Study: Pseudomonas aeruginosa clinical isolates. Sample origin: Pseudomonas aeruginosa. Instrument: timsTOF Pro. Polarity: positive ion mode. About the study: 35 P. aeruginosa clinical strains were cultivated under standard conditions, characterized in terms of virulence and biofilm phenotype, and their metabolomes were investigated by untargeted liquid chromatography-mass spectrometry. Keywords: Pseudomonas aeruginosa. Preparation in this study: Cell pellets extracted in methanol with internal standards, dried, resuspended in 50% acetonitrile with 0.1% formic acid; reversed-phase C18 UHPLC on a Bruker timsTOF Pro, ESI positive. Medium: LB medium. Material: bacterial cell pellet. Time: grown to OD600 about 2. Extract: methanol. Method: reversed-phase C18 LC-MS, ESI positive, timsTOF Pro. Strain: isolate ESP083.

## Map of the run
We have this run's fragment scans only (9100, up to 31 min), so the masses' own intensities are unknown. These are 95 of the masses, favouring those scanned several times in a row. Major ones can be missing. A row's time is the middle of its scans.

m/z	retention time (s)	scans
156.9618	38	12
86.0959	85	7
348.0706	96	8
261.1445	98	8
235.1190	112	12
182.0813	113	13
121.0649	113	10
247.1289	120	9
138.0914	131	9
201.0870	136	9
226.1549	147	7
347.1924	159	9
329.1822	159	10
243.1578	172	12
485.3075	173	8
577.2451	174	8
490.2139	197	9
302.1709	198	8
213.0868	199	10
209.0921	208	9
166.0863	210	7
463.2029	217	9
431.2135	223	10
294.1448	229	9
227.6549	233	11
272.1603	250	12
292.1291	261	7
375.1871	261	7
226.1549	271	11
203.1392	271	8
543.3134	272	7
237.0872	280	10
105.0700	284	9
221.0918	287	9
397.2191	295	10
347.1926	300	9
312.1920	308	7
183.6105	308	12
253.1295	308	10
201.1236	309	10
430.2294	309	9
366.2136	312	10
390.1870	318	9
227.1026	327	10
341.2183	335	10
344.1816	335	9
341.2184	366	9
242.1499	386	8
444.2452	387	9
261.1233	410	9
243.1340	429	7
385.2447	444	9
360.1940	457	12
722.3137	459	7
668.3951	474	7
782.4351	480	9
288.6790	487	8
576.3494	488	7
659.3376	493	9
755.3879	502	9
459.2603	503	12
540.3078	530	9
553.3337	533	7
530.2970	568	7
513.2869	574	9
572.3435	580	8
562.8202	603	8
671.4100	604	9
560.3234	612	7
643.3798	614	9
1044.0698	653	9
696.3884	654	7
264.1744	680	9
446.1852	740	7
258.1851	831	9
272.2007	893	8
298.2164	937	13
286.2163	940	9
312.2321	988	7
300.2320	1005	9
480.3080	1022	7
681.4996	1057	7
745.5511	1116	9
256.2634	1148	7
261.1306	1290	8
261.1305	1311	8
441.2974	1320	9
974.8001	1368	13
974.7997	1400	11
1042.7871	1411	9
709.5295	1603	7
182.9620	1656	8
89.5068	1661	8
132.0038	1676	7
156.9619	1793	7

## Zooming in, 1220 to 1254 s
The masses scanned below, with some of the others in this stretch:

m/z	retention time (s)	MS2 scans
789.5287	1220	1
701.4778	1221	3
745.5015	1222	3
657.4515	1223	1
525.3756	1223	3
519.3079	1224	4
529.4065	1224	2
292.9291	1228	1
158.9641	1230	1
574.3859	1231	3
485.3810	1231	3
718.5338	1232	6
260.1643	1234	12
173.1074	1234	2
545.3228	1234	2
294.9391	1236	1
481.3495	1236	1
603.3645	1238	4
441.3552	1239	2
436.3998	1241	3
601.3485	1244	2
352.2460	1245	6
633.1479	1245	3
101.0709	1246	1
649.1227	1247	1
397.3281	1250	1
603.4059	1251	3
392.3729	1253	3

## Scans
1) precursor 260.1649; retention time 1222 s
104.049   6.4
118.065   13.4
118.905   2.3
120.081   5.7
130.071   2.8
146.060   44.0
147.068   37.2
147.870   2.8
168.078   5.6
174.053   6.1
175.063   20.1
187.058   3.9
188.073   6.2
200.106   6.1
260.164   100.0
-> C16H21NO2, [M+H]+: 2-heptyl-3-hydroxy-4(1H)-Quinolone or an isomer (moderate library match). CCCCCCCc1[nH]c2ccccc2c(=O)c1O. Compound class: Quinolines and derivatives.
Fragment ions: 104.049 C7H6N+; 118.065 C8H8N+; 146.060 C9H8NO+; 147.068 C9H9NO+•; 175.063 C10H9NO2+•; 260.164 C16H22NO2+ (precursor)

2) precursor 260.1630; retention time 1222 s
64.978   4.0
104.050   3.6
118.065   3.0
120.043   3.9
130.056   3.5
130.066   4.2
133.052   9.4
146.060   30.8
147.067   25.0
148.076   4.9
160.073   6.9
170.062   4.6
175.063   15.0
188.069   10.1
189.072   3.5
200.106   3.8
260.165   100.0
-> Tentatively 2-heptyl-3-hydroxy-4(1H)-Quinolone, CCCCCCCc1nc2ccccc2c(O)c1O (C16H21NO2, [M+H]+). Confidence 0.69. Class: Quinolines and derivatives.
Ranked candidates for C16H21NO2 [M+H]+: 2-heptyl-3-hydroxy-4(1H)-Quinolone, CCCCCCCc1nc2ccccc2c(O)c1O 69%; not listed 31%
Fragment ions: 104.050 C7H6N+; 118.065 C8H8N+; 133.052 C8H7NO+•; 146.060 C9H8NO+; 147.067 C9H9NO+•; 148.076 C9H10NO+; 175.063 C10H9NO2+•; 200.106 C13H14NO+ (loss of C3H8O); 260.165 C16H22NO2+ (precursor)

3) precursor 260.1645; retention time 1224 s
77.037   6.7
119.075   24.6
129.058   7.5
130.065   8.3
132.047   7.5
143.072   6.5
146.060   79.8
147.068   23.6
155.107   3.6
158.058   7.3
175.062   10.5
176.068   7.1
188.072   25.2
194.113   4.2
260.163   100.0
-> Likely 2-heptyl-3-hydroxy-4(1H)-Quinolone, CCCCCCCc1nc2ccccc2c(O)c1O (C16H21NO2, [M+H]+). This scan alone may not settle the call. Confidence 0.76.
Ranked candidates for C16H21NO2 [M+H]+: 2-heptyl-3-hydroxy-4(1H)-Quinolone, CCCCCCCc1nc2ccccc2c(O)c1O 76%; not listed 24%
Fragment ions: 130.065 C9H8N+; 146.060 C9H8NO+; 147.068 C9H9NO+•; 155.107 C9H15O2+; 260.163 C16H22NO2+ (precursor)

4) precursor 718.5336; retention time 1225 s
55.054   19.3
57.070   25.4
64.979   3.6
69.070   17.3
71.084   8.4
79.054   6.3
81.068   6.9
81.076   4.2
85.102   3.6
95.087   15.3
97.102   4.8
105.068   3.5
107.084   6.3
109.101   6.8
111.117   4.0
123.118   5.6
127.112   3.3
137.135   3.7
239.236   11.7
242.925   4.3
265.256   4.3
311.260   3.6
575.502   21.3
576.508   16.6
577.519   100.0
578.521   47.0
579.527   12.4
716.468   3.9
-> Small ions: 109.101 C8H13+, 79.054 C6H7+, 69.070 C5H9+, 57.070 C4H9+, 55.054 C4H7+.

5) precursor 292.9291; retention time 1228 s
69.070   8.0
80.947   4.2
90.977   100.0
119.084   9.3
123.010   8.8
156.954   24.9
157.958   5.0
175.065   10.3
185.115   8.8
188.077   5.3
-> Reads as inorganic or metal-containing ion. This scan alone may not settle the call. Confidence 0.78.

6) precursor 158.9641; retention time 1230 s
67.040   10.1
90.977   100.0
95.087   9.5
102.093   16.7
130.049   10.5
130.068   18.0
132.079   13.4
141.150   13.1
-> Reads as salt cluster ion. Confidence 0.80.

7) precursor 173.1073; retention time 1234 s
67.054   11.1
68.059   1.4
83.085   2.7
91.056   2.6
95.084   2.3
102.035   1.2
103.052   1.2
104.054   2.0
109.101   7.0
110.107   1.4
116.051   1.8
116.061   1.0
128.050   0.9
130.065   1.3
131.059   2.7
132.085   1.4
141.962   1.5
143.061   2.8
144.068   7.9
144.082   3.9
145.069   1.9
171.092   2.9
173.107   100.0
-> Best ion formula, uncertain: C11H13N2+.

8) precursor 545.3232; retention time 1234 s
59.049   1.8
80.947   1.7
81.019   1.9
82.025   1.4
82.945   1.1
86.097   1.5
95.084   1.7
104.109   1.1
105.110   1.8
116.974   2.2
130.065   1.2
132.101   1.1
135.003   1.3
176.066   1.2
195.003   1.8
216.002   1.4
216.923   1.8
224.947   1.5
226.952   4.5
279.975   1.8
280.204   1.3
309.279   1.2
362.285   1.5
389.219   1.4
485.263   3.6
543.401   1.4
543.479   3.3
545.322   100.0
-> Small ions: 130.065 C9H8N+, 86.097 C5H12N+, 59.049 C3H7O+. Possible markers: 130.065 (indole methylene), 86.097 (leucine or isoleucine immonium).

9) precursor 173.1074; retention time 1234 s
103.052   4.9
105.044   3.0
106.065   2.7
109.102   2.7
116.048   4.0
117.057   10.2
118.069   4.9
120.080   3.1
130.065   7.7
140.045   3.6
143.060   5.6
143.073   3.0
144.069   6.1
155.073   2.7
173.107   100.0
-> Ion formula C11H13N2+; adduct and structure open. Confidence 0.93.
Fragment ions: 105.044 C6H5N2+ (loss of C5H8); 106.065 C7H8N+ (loss of C4H5N); 117.057 C8H7N+•; 120.080 C8H10N+ (loss of C3H3N); 130.065 C9H8N+ (loss of C2H5N); 143.060 C9H7N2+ (loss of C2H6); 143.073 C10H9N+•; 155.073 C11H9N+•; 173.107 C11H13N2+ (precursor)

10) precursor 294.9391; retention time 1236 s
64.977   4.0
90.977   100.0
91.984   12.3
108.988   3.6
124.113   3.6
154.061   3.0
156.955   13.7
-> Reads as salt cluster ion. Confidence 0.97.

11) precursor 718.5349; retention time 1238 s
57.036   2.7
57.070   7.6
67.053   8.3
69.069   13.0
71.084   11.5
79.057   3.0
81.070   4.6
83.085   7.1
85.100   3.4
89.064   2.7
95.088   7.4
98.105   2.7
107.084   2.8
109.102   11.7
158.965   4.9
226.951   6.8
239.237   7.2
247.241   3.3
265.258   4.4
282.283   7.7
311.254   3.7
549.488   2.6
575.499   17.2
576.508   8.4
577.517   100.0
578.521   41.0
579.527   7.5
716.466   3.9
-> phosphatidylethanolamine; PE 34:1; C39H76NO8P; [M+H]+.
Fragment ions: 57.070 C4H9+; 69.069 C5H9+; 81.070 C6H9+; 83.085 C6H11+; 109.102 C8H13+; 239.237 C16H31O+; 577.517 C37H69O4+

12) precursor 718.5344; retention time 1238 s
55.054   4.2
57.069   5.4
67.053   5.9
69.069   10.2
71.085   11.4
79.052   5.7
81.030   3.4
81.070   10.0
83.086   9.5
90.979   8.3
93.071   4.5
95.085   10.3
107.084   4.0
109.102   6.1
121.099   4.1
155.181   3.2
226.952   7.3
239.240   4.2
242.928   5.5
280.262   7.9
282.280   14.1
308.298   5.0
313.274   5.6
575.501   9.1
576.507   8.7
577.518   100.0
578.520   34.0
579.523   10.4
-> PE 34:1, C39H76NO8P, [M+H]+; phosphatidylethanolamine by its class-specific fragments.
Fragment ions: 55.054 C4H7+; 57.069 C4H9+; 67.053 C5H7+; 69.069 C5H9+; 71.085 C5H11+; 81.070 C6H9+; 83.086 C6H11+; 95.085 C7H11+; 109.102 C8H13+; 282.280 C18H36NO+; 313.274 C19H37O3+; 577.518 C37H69O4+

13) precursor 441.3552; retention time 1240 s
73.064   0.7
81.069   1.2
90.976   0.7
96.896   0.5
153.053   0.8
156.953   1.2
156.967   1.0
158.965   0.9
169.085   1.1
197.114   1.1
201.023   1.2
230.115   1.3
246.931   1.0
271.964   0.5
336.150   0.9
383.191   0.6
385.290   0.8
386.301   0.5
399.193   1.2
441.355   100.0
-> Ion formula C24H50NaO5+; adduct and structure open. Another ion of the same compound would help confirm this.

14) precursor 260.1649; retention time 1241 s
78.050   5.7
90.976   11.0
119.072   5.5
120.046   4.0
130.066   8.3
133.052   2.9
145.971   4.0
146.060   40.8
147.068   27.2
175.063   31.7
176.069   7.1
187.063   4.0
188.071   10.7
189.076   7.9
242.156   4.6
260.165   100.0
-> C16H21NO2, [M+H]+: 2-heptyl-3-hydroxy-4(1H)-Quinolone or an isomer (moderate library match). CCCCCCCc1[nH]c2ccccc2c(=O)c1O. Belongs to Organoheterocyclic compounds > Quinolines and derivatives.
Fragment ions: 119.072 C8H9N+•; 146.060 C9H8NO+; 147.068 C9H9NO+•; 175.063 C10H9NO2+•; 188.071 C11H10NO2+ (loss of C5H12); 260.165 C16H22NO2+ (precursor)

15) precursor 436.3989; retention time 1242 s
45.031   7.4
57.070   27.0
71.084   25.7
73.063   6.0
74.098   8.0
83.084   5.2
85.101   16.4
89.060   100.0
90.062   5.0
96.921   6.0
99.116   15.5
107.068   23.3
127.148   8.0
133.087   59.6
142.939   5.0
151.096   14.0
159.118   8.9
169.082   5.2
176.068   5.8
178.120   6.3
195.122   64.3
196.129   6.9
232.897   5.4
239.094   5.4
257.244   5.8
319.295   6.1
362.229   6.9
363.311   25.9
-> Ion C24H54NO5+, likely [M+NH4]+ of C24H50O5; structure open. Confidence 0.93. Class: Organooxygen compounds.
Fragment ions: 57.070 C4H9+; 85.101 C6H13+; 99.116 C7H15+; 127.148 C9H19+; 151.096 C6H15O4+; 195.122 C8H19O5+; 363.311 C20H43O5+ (loss of C4H11N)

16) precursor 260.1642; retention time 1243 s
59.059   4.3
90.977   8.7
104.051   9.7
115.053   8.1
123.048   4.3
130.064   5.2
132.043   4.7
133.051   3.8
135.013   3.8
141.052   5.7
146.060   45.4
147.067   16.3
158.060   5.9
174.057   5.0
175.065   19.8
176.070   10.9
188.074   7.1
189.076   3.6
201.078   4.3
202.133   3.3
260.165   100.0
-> Ion formula C16H22NO2+; adduct and structure open. This scan alone may not settle the call.

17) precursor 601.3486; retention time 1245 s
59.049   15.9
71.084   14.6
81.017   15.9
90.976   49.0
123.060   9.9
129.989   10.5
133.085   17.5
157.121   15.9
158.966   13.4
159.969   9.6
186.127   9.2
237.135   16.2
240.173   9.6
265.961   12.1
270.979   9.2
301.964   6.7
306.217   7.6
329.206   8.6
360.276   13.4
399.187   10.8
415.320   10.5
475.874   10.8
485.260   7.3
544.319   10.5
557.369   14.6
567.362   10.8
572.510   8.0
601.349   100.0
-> Mass differences fit H2S to 567.362. Small ions: 59.049 C3H7O+.

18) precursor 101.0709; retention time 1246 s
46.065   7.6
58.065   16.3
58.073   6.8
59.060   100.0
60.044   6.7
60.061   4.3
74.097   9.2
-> Ion C4H9N2O+, likely [M+H]+ of C4H8N2O; structure open. Confidence 0.81. Class: Carboxylic acids and derivatives.
Ranked candidates for C4H8N2O [M+H]+: N-(1-aminoethylidene)acetamide, CC(=O)N=C(C)N 20%; N-(methyliminomethyl)acetamide, CN=CNC(C)=O 5%; not listed 75%
Fragment ions: 46.065 C2H8N+ (loss of C2HNO); 58.065 C3H8N+ (loss of HNCO); 59.060 C2H7N2+ (loss of C2H2O); 60.044 C2H6NO+ (loss of C2H3N)

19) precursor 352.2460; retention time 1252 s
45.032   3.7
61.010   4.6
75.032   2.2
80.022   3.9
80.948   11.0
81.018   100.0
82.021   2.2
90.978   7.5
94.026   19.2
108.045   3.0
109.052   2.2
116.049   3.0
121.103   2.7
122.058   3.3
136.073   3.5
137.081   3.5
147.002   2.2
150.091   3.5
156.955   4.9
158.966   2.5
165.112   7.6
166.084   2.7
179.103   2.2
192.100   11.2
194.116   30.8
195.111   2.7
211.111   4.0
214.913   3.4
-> Ion C18H35NNaO4+, likely [M+Na]+ of C18H35NO4; structure open. Confidence 0.73.
Ranked candidates for C18H35NO4 [M+Na]+: CCCCCCCCC1OOC(CCCCCCCC(N)=O)O1 (in silico) 19%; not listed 81%
Fragment ions: 94.026 C3H5NNaO+; 165.112 C7H17O4+; 192.100 C9H15NNaO2+; 194.116 C9H17NNaO2+

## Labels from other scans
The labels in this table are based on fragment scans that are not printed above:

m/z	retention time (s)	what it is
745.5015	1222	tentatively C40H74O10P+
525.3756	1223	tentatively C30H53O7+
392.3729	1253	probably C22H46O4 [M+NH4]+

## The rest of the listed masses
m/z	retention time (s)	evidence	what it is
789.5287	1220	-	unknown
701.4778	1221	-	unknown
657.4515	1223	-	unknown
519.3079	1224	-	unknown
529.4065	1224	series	likely an ethoxylated polymer, in a series 44.026 Da apart in neutral mass
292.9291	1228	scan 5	probably an inorganic or metal-containing ion
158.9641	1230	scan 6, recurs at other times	probably a salt cluster ion (perhaps background, or a peak's tail)
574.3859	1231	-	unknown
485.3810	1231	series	likely an ethoxylated polymer, in a series 44.026 Da apart in neutral mass
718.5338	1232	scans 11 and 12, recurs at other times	PE 34:1, C39H76NO8P [M+H]+ (perhaps background, or a peak's tail)
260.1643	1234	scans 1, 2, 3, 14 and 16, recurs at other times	likely 2-heptyl-3-hydroxy-4(1H)-Quinolone, C16H21NO2 [M+H]+ (perhaps background, or a peak's tail)
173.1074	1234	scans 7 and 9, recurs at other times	tentatively C11H13N2+ (perhaps background, or a peak's tail)
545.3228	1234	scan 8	unknown
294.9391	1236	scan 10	probably a salt cluster ion
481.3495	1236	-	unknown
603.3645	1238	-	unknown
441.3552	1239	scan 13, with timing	probably [M+Na]+ of the molecule that gives 436.3998 (C24H50O5)
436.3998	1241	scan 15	probably C24H50O5 [M+NH4]+
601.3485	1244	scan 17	unknown
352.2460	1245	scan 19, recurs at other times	probably C18H35NO4 [M+Na]+ (perhaps background, or a peak's tail)
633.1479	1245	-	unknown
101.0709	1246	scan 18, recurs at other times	probably C4H8N2O [M+H]+ (perhaps background, or a peak's tail)
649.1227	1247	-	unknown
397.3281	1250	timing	probably [M+Na]+ of the molecule that gives 392.3729 (C22H46O4)
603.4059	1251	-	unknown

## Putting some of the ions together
- At 1241 s, 2 masses probably come from one molecule, C24H50O5: 436.3998 [M+NH4]+ and 441.3552 [M+Na]+.
- At 1253 s, 2 masses probably come from one molecule, C22H46O4: 392.3729 [M+NH4]+ and 397.3281 [M+Na]+.